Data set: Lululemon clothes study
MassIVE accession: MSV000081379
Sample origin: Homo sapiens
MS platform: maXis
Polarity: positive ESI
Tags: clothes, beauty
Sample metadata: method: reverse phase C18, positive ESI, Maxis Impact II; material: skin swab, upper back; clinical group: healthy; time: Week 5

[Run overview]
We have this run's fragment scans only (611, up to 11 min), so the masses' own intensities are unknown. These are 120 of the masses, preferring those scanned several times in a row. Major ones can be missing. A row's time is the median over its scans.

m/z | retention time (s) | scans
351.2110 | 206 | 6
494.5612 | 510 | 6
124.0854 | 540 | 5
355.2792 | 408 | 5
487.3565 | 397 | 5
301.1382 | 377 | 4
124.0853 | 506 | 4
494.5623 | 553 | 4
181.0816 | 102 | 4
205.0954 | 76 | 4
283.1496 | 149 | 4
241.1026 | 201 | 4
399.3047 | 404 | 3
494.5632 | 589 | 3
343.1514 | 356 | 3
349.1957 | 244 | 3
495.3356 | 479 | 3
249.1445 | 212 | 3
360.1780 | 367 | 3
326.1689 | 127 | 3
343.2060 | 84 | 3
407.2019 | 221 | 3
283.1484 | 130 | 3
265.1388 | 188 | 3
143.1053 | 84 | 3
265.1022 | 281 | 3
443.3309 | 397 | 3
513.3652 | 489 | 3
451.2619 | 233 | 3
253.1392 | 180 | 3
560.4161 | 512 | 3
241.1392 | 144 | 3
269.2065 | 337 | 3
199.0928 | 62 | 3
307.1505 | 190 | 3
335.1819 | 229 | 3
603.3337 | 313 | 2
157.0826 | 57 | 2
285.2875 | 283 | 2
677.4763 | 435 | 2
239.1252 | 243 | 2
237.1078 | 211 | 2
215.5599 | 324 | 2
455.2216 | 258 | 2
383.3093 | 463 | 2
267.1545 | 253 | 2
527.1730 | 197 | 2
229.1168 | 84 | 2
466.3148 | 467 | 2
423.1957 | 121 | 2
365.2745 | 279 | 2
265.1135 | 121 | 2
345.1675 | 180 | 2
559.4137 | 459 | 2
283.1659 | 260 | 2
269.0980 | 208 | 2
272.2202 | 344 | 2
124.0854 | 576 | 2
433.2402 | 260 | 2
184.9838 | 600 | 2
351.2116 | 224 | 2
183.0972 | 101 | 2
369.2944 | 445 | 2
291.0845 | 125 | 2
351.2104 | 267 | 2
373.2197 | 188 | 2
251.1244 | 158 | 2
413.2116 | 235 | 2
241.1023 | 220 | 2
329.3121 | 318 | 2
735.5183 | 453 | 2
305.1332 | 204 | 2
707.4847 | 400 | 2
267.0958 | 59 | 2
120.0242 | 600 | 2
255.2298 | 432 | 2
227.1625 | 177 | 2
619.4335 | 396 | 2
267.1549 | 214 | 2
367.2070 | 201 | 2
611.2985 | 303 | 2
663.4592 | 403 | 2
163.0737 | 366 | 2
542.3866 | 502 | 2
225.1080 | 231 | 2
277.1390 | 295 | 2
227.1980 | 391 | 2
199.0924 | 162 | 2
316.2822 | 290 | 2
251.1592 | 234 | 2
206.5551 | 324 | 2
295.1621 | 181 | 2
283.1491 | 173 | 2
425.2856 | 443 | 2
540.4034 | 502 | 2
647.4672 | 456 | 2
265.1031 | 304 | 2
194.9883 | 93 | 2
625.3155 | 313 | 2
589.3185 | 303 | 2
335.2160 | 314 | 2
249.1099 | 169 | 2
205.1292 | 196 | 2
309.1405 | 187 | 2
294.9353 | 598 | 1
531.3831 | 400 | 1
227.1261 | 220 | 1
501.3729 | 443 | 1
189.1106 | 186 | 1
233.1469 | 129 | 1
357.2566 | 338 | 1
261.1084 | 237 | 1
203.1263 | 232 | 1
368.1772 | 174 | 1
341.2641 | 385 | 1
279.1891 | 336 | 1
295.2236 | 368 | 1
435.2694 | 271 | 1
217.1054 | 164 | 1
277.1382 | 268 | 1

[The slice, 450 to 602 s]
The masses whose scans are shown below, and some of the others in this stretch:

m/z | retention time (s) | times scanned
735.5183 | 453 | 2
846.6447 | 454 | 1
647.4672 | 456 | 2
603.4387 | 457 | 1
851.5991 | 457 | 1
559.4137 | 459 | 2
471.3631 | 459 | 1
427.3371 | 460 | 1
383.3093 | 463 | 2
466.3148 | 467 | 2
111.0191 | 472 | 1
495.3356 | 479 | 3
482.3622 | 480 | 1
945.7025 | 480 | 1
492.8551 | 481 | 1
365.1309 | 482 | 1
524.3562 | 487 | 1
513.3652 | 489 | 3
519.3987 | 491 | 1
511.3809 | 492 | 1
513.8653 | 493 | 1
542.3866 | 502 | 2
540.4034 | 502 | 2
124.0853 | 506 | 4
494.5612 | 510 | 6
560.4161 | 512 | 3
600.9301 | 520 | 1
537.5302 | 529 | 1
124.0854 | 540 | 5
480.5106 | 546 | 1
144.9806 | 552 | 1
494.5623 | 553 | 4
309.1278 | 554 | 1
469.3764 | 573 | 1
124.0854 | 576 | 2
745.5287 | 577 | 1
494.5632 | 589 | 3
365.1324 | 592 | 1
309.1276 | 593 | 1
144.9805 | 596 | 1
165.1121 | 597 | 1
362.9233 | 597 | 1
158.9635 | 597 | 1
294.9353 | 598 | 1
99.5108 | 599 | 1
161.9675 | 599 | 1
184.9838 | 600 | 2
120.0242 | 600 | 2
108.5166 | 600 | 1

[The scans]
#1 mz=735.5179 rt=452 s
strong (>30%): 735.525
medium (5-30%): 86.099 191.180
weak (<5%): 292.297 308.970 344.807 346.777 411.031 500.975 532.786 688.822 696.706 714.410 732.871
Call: Tentative composition C37H76NaO12+. This ion alone may not settle the call.

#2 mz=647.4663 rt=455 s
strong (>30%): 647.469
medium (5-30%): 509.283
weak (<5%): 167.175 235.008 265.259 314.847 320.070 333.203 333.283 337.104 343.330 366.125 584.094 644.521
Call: Tentative composition C33H68NaO10+. This ion alone may not settle the call.

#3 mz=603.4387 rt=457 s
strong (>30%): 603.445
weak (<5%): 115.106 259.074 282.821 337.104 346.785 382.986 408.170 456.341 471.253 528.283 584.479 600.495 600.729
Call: Ion formula C31H64NaO9+; adduct and structure open. This ion alone may not settle the call.

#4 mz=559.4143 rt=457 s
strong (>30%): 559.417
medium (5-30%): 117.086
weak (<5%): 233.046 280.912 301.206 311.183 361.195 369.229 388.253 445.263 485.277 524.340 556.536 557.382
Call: Ion formula C29H60NaO8+; adduct and structure open. This ion alone may not settle the call.

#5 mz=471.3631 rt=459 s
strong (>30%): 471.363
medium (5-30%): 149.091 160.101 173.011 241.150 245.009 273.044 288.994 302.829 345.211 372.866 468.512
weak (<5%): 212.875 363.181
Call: Tentative composition C25H52NaO6+. This ion alone may not settle the call.

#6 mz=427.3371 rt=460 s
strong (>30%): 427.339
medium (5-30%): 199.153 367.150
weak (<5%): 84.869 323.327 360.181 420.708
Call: Ion formula C23H48NaO5+; adduct and structure open. This ion alone may not settle the call.

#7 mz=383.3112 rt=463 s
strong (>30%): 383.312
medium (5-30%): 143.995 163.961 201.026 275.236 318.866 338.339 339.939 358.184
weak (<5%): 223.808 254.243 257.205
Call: Tentative composition C21H44NaO4+. This ion alone may not settle the call.

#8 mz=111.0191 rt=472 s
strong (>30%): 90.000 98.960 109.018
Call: Tentative composition C2H8O3P+. A better scan would help confirm this. Much of the strong signal is not assigned to this ion.

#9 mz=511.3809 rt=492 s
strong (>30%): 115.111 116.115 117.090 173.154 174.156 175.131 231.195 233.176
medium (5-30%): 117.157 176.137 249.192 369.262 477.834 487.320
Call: Not annotated.

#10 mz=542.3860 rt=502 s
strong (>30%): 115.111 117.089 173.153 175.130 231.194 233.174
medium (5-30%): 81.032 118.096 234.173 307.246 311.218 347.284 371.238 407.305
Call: Small ions: 118.096 C4H12N3O+.

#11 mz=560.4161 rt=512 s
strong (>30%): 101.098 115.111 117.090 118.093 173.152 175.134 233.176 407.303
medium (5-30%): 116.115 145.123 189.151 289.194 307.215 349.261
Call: Ranked ion formulas (unconfirmed): C30H58NO8+ 0.19.

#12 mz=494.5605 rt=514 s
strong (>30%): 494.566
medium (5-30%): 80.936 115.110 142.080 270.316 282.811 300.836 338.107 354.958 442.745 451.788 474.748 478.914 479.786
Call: Tentative composition C34H72N+. A better scan would help confirm this.

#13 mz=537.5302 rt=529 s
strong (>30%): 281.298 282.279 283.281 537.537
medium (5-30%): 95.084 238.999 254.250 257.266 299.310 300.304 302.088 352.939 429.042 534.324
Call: Ion formula C34H69N2O2+; adduct and structure open. A better scan would help confirm this.

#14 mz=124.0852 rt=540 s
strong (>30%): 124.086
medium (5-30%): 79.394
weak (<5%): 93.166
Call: Tentative composition C6H10N3+. A better scan would help confirm this.

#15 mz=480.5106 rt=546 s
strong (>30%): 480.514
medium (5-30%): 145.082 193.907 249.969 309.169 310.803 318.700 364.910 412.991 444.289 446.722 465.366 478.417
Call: Tentative composition C32H66NO+. A better scan would help confirm this. Much of the strong signal is not assigned to this ion.

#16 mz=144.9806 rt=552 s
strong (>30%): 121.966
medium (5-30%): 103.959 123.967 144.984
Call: Likely inorganic or metal-containing ion.

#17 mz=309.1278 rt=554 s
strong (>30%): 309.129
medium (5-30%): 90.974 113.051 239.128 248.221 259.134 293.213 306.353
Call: Tentative composition C14H22NaO6+. This ion alone may not settle the call.

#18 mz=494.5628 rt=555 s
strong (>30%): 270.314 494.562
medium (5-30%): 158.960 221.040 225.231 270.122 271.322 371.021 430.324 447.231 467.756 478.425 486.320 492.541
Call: Tentative composition C34H72N+. A better scan would help confirm this.

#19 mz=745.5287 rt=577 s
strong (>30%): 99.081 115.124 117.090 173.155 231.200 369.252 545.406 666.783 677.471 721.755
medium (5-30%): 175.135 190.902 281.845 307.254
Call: Precursor loses C5H8 to 677.471. Small ions: 115.124 C6H15N2+.

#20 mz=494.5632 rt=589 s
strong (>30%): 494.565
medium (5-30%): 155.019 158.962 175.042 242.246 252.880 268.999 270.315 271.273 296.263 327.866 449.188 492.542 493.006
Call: Tentative composition C34H72N+. A better scan would help confirm this.

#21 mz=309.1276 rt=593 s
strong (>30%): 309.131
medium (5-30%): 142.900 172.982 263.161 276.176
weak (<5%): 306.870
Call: Tentative composition C14H22NaO6+. This ion alone may not settle the call.

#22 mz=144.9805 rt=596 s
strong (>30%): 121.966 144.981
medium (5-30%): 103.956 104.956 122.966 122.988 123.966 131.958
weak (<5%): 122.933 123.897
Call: Likely iron adduct ion: FeC3H7NO2+. A better scan would help confirm this.

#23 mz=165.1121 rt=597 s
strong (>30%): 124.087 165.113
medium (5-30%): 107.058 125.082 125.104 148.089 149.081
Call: Tentative composition C8H13N4+. A better scan would help confirm this.
Peak formulas, by exact mass:
165.113 = precursor
149.081 = C7H9N4+
148.089 = C8H10N3+
125.082 = C5H9N4+
124.087 = C6H10N3+

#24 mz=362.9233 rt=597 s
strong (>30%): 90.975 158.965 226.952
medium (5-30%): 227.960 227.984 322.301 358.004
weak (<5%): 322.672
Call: Likely salt cluster ion.

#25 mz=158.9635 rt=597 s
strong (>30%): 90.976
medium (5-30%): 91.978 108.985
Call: Likely salt cluster ion.

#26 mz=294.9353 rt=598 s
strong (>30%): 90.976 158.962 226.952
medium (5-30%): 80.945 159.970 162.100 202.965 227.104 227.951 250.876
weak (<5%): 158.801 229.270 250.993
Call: Likely inorganic or metal-containing ion.

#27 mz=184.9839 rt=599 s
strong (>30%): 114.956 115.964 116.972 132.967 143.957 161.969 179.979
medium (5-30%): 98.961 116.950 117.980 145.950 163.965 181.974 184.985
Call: Likely inorganic or metal-containing ion.

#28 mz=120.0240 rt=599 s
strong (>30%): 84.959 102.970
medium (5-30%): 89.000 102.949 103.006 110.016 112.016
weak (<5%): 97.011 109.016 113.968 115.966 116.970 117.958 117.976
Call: Likely inorganic or metal-containing ion.

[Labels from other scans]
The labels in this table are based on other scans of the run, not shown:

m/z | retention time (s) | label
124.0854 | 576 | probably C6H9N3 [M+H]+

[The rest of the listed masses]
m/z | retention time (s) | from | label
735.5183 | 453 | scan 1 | tentatively C37H76NaO12+
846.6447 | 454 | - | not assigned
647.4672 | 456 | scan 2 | tentatively C33H68NaO10+
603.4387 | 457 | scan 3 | probably C31H64NaO9+
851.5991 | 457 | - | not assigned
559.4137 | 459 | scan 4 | probably C29H60NaO8+
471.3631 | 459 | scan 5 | tentatively C25H52NaO6+
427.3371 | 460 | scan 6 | probably C23H48NaO5+
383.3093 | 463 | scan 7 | tentatively C21H44NaO4+
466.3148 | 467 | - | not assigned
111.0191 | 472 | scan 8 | tentatively C2H8O3P+ (the spectrum may be mixed)
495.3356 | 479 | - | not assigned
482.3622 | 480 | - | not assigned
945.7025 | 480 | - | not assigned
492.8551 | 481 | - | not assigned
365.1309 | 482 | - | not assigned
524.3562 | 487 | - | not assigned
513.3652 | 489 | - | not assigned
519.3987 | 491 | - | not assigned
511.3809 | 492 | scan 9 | not assigned
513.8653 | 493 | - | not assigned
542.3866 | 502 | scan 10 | not assigned
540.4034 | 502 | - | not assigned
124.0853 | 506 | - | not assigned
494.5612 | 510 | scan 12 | tentatively C34H72N+
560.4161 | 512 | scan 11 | not assigned
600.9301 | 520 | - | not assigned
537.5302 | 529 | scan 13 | probably C34H69N2O2+
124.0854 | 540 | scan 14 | tentatively C6H10N3+
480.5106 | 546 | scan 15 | tentatively C32H66NO+ (the spectrum may be mixed)
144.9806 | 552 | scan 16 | probably an inorganic or metal-containing ion
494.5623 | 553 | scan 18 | tentatively C34H72N+
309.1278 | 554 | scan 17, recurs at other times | tentatively C14H22NaO6+ (perhaps background, or a peak's tail)
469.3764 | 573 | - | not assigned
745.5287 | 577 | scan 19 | not assigned
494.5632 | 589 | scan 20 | tentatively C34H72N+
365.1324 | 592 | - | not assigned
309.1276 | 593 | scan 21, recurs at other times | tentatively C14H22NaO6+ (perhaps background, or a peak's tail)
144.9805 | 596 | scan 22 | probably an iron adduct ion
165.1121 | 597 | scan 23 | tentatively C8H13N4+
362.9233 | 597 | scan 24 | probably a salt cluster ion
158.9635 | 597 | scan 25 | probably a salt cluster ion
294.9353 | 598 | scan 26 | probably an inorganic or metal-containing ion
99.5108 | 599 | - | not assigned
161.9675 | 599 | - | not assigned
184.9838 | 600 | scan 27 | probably an inorganic or metal-containing ion
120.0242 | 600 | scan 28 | probably an inorganic or metal-containing ion
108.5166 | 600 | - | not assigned